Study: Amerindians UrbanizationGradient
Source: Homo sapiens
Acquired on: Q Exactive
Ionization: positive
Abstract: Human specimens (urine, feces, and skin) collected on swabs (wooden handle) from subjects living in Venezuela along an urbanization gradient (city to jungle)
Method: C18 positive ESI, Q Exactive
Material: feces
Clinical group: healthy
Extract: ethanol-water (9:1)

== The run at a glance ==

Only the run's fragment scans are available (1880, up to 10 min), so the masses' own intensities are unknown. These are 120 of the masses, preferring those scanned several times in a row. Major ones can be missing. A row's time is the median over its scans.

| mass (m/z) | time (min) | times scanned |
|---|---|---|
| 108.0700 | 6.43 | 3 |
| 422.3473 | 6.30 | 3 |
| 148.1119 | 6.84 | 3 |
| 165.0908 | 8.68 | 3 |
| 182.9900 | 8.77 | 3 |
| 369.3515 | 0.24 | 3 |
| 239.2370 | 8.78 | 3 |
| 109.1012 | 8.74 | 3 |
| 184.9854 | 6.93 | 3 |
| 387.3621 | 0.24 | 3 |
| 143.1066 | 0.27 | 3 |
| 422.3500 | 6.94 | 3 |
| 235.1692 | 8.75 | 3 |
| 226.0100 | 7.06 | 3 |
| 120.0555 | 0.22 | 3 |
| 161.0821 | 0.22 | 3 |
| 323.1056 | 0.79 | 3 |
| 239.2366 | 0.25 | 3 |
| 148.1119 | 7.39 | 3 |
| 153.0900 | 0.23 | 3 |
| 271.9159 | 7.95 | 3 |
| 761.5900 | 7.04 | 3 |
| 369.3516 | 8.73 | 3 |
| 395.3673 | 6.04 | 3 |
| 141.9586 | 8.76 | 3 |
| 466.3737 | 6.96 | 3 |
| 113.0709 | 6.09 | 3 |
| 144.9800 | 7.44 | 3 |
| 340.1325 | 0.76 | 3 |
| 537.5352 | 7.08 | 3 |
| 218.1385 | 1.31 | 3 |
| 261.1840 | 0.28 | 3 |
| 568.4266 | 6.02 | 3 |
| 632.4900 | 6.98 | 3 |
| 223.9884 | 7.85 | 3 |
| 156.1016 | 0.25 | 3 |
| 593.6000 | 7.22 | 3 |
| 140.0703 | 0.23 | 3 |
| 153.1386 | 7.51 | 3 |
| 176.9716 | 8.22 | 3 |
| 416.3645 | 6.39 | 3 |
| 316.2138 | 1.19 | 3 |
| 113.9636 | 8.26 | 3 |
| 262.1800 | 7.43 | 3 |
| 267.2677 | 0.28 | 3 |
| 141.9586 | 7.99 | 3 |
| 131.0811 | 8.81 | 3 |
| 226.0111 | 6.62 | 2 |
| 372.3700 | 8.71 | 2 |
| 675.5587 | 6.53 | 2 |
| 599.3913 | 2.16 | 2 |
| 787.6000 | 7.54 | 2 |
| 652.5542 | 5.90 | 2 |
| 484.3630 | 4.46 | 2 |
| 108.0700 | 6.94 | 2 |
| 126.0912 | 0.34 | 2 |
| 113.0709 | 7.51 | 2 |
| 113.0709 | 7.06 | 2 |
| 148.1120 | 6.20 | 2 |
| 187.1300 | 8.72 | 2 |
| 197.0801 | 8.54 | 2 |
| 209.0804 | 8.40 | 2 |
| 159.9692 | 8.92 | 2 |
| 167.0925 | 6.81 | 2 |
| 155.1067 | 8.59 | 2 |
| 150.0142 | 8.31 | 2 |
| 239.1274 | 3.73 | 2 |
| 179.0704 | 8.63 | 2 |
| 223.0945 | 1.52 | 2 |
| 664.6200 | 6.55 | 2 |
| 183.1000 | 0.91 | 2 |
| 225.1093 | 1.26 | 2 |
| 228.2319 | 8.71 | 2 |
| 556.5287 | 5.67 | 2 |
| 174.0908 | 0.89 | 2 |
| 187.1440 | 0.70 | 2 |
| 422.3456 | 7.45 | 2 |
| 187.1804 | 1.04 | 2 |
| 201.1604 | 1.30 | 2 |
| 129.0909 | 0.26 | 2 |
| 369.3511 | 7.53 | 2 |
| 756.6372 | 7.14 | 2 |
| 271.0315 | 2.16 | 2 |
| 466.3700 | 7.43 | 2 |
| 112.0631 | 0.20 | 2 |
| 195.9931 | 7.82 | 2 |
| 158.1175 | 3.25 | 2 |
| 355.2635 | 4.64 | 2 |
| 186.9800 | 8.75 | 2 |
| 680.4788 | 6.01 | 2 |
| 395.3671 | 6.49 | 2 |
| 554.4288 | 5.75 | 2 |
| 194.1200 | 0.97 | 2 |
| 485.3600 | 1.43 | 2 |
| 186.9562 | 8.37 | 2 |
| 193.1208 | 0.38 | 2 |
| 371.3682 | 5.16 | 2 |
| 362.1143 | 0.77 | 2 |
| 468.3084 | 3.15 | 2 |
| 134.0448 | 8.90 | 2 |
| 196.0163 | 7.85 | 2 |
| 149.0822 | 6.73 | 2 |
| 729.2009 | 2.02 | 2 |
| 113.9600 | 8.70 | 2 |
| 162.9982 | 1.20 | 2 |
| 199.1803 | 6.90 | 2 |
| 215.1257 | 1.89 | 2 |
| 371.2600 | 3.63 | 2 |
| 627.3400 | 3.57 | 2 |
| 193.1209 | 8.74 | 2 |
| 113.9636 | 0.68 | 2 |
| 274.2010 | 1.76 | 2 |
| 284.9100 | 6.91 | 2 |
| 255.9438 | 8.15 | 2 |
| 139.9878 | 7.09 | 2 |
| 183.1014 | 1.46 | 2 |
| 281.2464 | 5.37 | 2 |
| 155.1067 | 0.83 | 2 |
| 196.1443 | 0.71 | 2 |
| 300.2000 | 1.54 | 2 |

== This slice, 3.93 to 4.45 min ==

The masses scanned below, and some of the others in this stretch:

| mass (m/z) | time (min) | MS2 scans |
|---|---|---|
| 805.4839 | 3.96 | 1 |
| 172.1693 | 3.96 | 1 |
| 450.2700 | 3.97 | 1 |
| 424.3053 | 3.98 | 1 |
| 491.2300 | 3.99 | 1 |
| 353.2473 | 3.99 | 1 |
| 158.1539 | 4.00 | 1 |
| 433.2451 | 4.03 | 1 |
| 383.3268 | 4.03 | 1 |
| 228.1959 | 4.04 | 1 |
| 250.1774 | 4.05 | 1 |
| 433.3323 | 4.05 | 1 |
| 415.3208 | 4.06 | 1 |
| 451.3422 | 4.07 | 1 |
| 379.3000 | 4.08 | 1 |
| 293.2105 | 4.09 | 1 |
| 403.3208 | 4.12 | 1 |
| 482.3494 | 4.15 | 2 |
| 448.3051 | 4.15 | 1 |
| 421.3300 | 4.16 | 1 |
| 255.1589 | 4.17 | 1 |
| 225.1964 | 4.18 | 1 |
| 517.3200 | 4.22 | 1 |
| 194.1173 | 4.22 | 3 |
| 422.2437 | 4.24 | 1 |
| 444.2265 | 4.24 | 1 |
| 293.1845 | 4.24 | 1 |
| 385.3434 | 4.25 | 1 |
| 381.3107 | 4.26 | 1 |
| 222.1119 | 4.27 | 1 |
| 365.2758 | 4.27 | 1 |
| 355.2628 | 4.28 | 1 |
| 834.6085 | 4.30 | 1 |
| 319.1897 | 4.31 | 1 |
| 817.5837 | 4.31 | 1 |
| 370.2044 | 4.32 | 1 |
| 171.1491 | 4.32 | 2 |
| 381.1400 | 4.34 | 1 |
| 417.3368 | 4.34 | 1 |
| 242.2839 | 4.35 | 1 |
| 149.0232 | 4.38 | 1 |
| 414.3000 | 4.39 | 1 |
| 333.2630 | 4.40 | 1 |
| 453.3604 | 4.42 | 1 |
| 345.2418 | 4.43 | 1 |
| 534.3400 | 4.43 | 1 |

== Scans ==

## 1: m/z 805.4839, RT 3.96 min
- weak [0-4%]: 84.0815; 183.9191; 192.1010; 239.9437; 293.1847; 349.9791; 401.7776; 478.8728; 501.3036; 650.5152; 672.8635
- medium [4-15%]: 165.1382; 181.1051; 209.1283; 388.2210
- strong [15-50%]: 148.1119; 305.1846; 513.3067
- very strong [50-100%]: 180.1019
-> Fragments with one fitting formula: 165.1382 C10H17N2+, 148.1119 C10H14N+.

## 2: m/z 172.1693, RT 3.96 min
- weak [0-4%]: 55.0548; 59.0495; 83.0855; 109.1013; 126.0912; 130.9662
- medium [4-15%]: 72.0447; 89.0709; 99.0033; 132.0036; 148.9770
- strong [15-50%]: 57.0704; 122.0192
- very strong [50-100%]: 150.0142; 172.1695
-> Ion formula C10H22NO+; adduct and structure open.

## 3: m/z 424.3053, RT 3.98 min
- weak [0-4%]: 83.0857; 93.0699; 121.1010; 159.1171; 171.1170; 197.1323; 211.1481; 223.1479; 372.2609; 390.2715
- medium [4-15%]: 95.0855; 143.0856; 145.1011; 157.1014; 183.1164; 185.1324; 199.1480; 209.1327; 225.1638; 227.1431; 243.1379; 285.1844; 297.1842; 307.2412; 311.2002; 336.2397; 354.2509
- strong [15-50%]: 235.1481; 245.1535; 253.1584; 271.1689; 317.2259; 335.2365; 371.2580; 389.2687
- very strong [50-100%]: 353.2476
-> [M+NH4]+ of C24H38O5; best candidate, uncertain: 7-Ketodeoxycholic acid, CC(CCC(=O)O)C1CCC2C3C(=O)CC4CC(O)CCC4(C)C3CC(O)C12C. (p = 0.67).
Structure candidates for C24H38O5 [M+NH4]+, most likely first:
7-Ketodeoxycholic acid, CC(CCC(=O)O)C1CCC2C3C(=O)CC4CC(O)CCC4(C)C3CC(O)C12C, p=0.67
other, p=0.33
Peak assignments:
389.2687: C24H37O4+ (H2O + NH3 lost)
371.2580: C24H35O3+ (2 H2O + NH3 lost)
353.2476: C24H33O2+
335.2365: C24H31O+
311.2002: C21H27O2+
307.2412: C23H31+
227.1431: C16H19O+
225.1638: C17H21+
209.1327: C16H17+
199.1480: C15H19+
185.1324: C14H17+
183.1164: C14H15+
157.1014: C12H13+
145.1011: C11H13+
143.0856: C11H11+
95.0855: C7H11+

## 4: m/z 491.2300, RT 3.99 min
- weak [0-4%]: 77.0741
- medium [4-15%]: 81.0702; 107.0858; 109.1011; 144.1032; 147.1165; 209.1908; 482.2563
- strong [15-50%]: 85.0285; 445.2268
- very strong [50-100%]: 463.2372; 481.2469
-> Tentative composition C26H35O9+. This scan alone may not settle the call.

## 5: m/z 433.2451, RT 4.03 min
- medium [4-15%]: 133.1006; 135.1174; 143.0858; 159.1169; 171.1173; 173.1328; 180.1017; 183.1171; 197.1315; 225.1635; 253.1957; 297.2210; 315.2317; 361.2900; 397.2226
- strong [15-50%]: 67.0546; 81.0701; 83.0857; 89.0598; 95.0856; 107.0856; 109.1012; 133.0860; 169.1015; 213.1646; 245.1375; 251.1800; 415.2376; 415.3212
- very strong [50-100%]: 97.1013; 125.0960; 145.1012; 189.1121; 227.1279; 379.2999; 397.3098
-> Tentative composition C21H37O9+.
Peak assignments:
397.2226: C21H33O7+ (2 H2O lost)
253.1957: C19H25+
251.1800: C19H23+
245.1375: C12H21O5+
227.1279: C12H19O4+
225.1635: C17H21+
213.1646: C16H21+
189.1121: C9H17O4+
183.1171: C14H15+
173.1328: C13H17+
171.1173: C13H15+
169.1015: C13H13+
159.1169: C12H15+
145.1012: C11H13+
143.0858: C11H11+
135.1174: C10H15+
133.1006: C10H13+
133.0860: C6H13O3+
125.0960: C8H13O+
109.1012: C8H13+
107.0856: C8H11+
97.1013: C7H13+
95.0856: C7H11+
89.0598: C4H9O2+
83.0857: C6H11+
81.0701: C6H9+
67.0546: C5H7+

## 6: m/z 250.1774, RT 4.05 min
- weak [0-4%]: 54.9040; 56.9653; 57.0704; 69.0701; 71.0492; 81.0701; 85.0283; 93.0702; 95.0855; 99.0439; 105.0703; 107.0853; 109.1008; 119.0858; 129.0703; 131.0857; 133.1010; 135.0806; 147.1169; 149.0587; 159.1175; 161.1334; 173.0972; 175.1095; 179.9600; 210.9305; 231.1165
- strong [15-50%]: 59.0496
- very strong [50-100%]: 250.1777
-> Tentatively 13-aminotridec-8-enoic acid, NCCCCC=CCCCCCCC(=O)O or a related isomer (C13H25NO2, [M+Na]+). (p = 0.62). Class: Fatty Acyls. This ion alone may not settle the call.
Peak assignments:
250.1777: C13H25NNaO2+ precursor
175.1095: C10H16NaO+ (C3H9NO lost)
161.1334: C12H17+
159.1175: C12H15+
147.1169: C11H15+
135.0806: C9H11O+
133.1010: C10H13+
131.0857: C10H11+
119.0858: C9H11+
109.1008: C8H13+
107.0853: C8H11+
105.0703: C8H9+
99.0439: C5H7O2+
95.0855: C7H11+
93.0702: C7H9+
85.0283: C4H5O2+
81.0701: C6H9+
69.0701: C5H9+
59.0496: C3H7O+
57.0704: C4H9+

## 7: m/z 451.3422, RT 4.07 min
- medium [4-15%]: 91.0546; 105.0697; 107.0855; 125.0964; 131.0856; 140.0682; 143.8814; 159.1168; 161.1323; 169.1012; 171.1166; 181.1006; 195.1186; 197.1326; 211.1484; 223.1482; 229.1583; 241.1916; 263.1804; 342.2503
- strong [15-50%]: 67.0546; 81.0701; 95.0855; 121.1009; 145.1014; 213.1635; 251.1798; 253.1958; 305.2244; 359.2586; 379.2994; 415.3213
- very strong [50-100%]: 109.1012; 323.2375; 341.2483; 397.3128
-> Ion formula C27H47O5+; adduct and structure open. This ion alone may not settle the call.

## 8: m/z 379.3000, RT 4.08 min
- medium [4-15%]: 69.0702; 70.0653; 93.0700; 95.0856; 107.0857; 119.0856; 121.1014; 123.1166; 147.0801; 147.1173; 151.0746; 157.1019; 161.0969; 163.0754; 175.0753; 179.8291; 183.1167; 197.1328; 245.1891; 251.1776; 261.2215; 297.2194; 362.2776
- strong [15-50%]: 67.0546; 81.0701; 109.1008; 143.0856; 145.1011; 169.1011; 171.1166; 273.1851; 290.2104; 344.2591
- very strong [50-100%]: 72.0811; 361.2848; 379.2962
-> Fragments with one fitting formula: 171.1166 C13H15+, 169.1011 C13H13+, 157.1019 C12H13+, 147.1173 C11H15+, 145.1011 C11H13+, 143.0856 C11H11+, 123.1166 C9H15+, 121.1014 C9H13+, 119.0856 C9H11+, 109.1008 C8H13+, 107.0857 C8H11+, 95.0856 C7H11+, 93.0700 C7H9+, 81.0701 C6H9+, 72.0811 C4H10N+, 70.0653 C4H8N+, 69.0702 C5H9+, 67.0546 C5H7+.

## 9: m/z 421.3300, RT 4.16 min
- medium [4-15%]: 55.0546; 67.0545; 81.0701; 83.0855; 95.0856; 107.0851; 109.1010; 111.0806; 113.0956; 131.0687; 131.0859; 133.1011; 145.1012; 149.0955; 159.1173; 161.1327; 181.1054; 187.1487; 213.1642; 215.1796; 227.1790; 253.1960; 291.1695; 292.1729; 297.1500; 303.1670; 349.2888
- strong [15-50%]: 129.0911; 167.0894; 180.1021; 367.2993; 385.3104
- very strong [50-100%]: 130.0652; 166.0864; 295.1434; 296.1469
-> Tentative composition C26H45O4+. This scan alone may not settle the call. Some main peaks are unassigned, so the spectrum may be mixed.

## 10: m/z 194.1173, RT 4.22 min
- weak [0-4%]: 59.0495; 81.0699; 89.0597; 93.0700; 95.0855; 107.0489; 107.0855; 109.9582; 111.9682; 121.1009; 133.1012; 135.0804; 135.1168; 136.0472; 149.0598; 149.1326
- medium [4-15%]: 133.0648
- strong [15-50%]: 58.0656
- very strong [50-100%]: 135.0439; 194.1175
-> Ion formula C11H16NO2+; adduct and structure open. (p = 1.00).
Peak assignments:
194.1175: C11H16NO2+ precursor
135.0439: C8H7O2+ (C3H9N lost)
133.1012: C10H13+ (CH3NO2 lost)
133.0648: C9H9O+ (C2H7NO lost)
107.0855: C8H11+ (C3H5NO2 lost)
107.0489: C7H7O+ (C4H9NO lost)
58.0656: C3H8N+

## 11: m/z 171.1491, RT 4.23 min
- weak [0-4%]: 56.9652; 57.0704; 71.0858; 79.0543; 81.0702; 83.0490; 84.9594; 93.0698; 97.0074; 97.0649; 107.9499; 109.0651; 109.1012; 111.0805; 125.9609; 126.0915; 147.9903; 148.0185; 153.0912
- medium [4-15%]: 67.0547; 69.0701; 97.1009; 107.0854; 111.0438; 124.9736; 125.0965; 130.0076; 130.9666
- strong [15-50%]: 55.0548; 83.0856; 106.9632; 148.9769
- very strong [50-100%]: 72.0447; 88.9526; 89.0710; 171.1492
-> Ion formula C9H19N2O+; adduct and structure open. (p = 0.96).
Structure candidates for C9H18N2O [M+H]+, most likely first:
3-Cyclohexyl-1,1-dimethylurea, CN(C)C(=O)NC1CCCCC1, p=0.37
other, p=0.63
Peak assignments:
171.1492: C9H19N2O+ precursor
125.0965: C8H13O+ (CH6N2 lost)
107.0854: C8H11+
97.1009: C7H13+ (C2H6N2O lost)
89.0710: C3H9N2O+ (C6H10 lost)
83.0856: C6H11+ (C3H8N2O lost)
72.0447: C3H6NO+ (C6H13N lost)
69.0701: C5H9+
67.0547: C5H7+
55.0548: C4H7+

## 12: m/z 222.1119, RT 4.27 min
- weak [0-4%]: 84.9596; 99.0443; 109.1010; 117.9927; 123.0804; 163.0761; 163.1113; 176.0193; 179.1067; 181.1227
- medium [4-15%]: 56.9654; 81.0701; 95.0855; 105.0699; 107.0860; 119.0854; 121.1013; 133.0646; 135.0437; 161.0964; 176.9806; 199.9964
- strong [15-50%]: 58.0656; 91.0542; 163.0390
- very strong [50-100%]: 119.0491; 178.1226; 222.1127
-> Ion formula C12H16NO3+; adduct and structure open. (p = 1.00).
Structure candidates for C12H16NO3 [M]+, most likely first:
C[N+](C)(C)CC(=O)c1ccc(C(=O)O)cc1 (in silico), p=0.10
C[N+](C)(C)C(C(=O)O)C(=O)c1ccccc1 (in silico), p=0.10
other, p=0.80
Peak assignments:
222.1127: C12H16NO3+ precursor
179.1067: C11H15O2+ (HNCO lost)
178.1226: C11H16NO+ (CO2 lost)
163.1113: C11H15O+ (CHNO2 lost)
163.0761: C10H11O2+ (C2H5NO lost)
163.0390: C9H7O3+ (C3H9N lost)
161.0964: C11H13O+ (CH3NO2 lost)
135.0437: C8H7O2+ (C4H9NO lost)
133.0646: C9H9O+ (C3H7NO2 lost)
123.0804: C8H11O+ (C4H5NO2 lost)
121.1013: C9H13+
119.0854: C9H11+
119.0491: C8H7O+
109.1010: C8H13+
107.0860: C8H11+
105.0699: C8H9+
99.0443: C5H7O2+
95.0855: C7H11+
91.0542: C7H7+
81.0701: C6H9+
58.0656: C3H8N+

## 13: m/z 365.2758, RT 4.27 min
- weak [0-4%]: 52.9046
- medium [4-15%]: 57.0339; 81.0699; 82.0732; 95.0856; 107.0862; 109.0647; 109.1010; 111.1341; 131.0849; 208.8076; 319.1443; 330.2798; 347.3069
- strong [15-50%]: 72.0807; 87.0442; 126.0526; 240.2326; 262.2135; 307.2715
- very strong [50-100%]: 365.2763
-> [M+Na]+ of C19H38N2O3; probably Lauramidopropyl betaine, CCCCCCCCCCCC(=O)NCCC[N+](C)(C)CC(=O)[O-] or a near isomer. (p = 0.87). Class: Carboxylic acids and derivatives.
Peak assignments:
365.2763: C19H38N2NaO3+ precursor
307.2715: C17H36N2NaO+ (C2H2O2 lost)
262.2135: C15H29NNaO+
240.2326: C15H30NO+
131.0849: C10H11+
126.0526: C4H9NNaO2+
109.1010: C8H13+
109.0647: C7H9O+
107.0862: C8H11+
95.0856: C7H11+
87.0442: C4H7O2+
81.0699: C6H9+
72.0807: C4H10N+
57.0339: C3H5O+

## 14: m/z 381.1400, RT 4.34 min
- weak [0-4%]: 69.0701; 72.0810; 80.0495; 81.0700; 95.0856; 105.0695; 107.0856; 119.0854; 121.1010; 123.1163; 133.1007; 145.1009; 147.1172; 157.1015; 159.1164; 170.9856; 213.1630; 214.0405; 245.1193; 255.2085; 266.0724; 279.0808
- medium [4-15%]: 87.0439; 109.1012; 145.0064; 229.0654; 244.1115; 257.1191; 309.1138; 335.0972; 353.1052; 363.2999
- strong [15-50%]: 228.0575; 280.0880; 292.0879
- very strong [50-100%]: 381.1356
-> Losses from the precursor: C2H6O to 335.0972. Fragments with one fitting formula: 159.1164 C12H15+, 157.1015 C12H13+, 145.1009 C11H13+, 133.1007 C10H13+, 123.1163 C9H15+, 121.1010 C9H13+, 109.1012 C8H13+, 95.0856 C7H11+, 87.0439 C4H7O2+, 81.0700 C6H9+, 80.0495 C5H6N+, 72.0810 C4H10N+.

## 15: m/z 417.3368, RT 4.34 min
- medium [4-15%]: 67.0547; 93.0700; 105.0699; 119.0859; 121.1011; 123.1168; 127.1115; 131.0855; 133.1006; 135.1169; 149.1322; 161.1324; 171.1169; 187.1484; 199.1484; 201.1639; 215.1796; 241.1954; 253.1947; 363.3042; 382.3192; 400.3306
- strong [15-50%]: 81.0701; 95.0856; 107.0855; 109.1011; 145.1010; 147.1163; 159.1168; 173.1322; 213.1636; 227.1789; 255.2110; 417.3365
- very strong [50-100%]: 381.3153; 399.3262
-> Ion formula C27H45O3+; adduct and structure open. (p = 1.00). Class: Steroids and steroid derivatives.
Peak assignments:
417.3365: C27H45O3+ precursor
399.3262: C27H43O2+ (H2O lost)
381.3153: C27H41O+ (2 H2O lost)
363.3042: C27H39+ (3 H2O lost)
255.2110: C19H27+
241.1954: C18H25+
227.1789: C17H23+
215.1796: C16H23+
213.1636: C16H21+
201.1639: C15H21+
199.1484: C15H19+
187.1484: C14H19+
173.1322: C13H17+
171.1169: C13H15+
161.1324: C12H17+
159.1168: C12H15+
149.1322: C11H17+
147.1163: C11H15+
145.1010: C11H13+
135.1169: C10H15+
133.1006: C10H13+
131.0855: C10H11+
127.1115: C8H15O+
123.1168: C9H15+
121.1011: C9H13+
119.0859: C9H11+
109.1011: C8H13+
107.0855: C8H11+
105.0699: C8H9+
95.0856: C7H11+
93.0700: C7H9+
81.0701: C6H9+
67.0547: C5H7+

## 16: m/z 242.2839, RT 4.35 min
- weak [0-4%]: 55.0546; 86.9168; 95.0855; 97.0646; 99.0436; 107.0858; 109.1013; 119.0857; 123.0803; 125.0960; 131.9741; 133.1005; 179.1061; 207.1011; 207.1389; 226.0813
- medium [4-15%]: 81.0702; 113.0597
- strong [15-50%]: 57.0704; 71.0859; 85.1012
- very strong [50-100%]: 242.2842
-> Ion formula C16H36N+; adduct and structure open. (p = 1.00).
Peak assignments:
242.2842: C16H36N+ precursor
85.1012: C6H13+
71.0859: C5H11+
57.0704: C4H9+
55.0546: C4H7+

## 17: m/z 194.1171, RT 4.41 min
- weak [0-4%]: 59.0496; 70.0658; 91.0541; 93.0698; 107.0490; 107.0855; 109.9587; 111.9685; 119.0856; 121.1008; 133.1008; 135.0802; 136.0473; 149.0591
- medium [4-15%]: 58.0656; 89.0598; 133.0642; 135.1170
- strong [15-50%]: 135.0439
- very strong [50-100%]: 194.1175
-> Ion formula C11H16NO2+; adduct and structure open. (p = 1.00).
Structure candidates for C11H16NO2 [M]+, most likely first:
(4-carboxyphenyl)methyl-trimethylazanium, C[N+](C)(C)Cc1ccc(C(=O)O)cc1, p=0.15
other, p=0.85
Peak assignments:
194.1175: C11H16NO2+ precursor
135.1170: C10H15+ (CHNO2 lost)
135.0439: C8H7O2+ (C3H9N lost)
133.1008: C10H13+ (CH3NO2 lost)
133.0642: C9H9O+ (C2H7NO lost)
107.0855: C8H11+ (C3H5NO2 lost)
107.0490: C7H7O+ (C4H9NO lost)
93.0698: C7H9+
91.0541: C7H7+
58.0656: C3H8N+

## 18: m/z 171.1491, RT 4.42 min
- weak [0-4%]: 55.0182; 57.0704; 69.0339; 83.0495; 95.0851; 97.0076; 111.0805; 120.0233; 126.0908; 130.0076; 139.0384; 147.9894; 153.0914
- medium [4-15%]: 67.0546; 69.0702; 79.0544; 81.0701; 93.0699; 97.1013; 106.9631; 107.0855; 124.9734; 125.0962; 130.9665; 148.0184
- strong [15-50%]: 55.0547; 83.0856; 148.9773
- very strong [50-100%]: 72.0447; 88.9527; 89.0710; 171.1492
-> Ion formula C9H19N2O+; adduct and structure open. (p = 0.96).
Structure candidates for C9H18N2O [M+H]+, most likely first:
3-Cyclohexyl-1,1-dimethylurea, CN(C)C(=O)NC1CCCCC1, p=0.37
other, p=0.63
Peak assignments:
171.1492: C9H19N2O+ precursor
125.0962: C8H13O+ (CH6N2 lost)
107.0855: C8H11+
97.1013: C7H13+ (C2H6N2O lost)
93.0699: C7H9+
89.0710: C3H9N2O+ (C6H10 lost)
83.0856: C6H11+ (C3H8N2O lost)
81.0701: C6H9+ (C3H10N2O lost)
79.0544: C6H7+
72.0447: C3H6NO+ (C6H13N lost)
69.0702: C5H9+
67.0546: C5H7+
55.0547: C4H7+

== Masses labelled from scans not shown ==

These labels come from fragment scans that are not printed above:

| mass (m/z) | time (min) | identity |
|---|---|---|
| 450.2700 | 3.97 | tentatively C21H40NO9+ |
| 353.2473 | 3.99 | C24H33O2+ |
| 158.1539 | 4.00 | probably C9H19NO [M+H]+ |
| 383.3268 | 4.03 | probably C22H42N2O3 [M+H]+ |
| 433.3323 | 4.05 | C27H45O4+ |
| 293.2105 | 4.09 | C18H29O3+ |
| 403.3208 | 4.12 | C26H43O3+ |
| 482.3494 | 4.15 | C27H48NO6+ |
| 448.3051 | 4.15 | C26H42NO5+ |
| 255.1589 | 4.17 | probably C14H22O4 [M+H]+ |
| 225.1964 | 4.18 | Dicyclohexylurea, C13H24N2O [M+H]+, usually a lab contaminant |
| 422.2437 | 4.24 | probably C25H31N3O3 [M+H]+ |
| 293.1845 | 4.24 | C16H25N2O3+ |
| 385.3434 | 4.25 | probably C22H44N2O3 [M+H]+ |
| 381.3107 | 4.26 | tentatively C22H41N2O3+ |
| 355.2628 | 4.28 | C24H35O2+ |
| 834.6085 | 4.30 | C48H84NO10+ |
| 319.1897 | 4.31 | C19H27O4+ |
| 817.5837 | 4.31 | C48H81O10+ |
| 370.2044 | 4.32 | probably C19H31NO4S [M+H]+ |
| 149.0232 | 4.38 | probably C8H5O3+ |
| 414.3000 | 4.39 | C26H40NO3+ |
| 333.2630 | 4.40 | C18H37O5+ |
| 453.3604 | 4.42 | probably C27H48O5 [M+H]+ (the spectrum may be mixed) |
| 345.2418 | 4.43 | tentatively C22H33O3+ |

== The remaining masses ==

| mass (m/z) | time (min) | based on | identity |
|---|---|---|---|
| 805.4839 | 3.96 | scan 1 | unassigned |
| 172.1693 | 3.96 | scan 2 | probably C10H22NO+ |
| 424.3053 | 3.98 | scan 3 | tentatively 7-Ketodeoxycholic acid, C24H38O5 [M+NH4]+ |
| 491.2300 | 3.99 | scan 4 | tentatively C26H35O9+ |
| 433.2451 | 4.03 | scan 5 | tentatively C21H37O9+ |
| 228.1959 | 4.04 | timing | probably [M+H]+ of the molecule that gives 250.1774 (tentatively 13-aminotridec-8-enoic acid or an isomer) |
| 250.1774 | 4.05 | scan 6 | tentatively 13-aminotridec-8-enoic acid or an isomer, C13H25NO2 [M+Na]+ |
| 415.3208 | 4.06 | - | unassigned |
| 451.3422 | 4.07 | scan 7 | probably C27H47O5+ |
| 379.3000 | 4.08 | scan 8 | unassigned |
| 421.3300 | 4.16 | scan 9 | tentatively C26H45O4+ (the spectrum may be mixed) |
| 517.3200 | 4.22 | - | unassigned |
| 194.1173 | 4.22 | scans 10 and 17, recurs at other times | C11H16NO2+ (perhaps background, or a peak's tail) |
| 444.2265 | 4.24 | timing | probably [M+Na]+ of the molecule that gives 422.2437 (C25H31N3O3) |
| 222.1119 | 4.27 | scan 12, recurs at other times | C12H16NO3+ (perhaps background, or a peak's tail) |
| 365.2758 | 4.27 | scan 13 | likely Lauramidopropyl betaine or an isomer, C19H38N2O3 [M+Na]+, usually a lab contaminant |
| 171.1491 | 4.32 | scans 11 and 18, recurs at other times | C9H19N2O+ (perhaps background, or a peak's tail) |
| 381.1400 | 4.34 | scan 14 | unassigned |
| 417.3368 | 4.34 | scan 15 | C27H45O3+ |
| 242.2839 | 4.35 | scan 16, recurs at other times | C16H36N+ (perhaps background, or a peak's tail) |
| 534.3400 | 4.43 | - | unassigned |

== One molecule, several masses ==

- At 4.05 min, 2 masses probably come from one molecule, tentatively 13-aminotridec-8-enoic acid or an isomer (C13H25NO2): 250.1774 [M+Na]+ and 228.1959 [M+H]+.
- At 4.24 min, 2 masses probably come from one molecule, C25H31N3O3: 422.2437 [M+H]+ and 444.2265 [M+Na]+.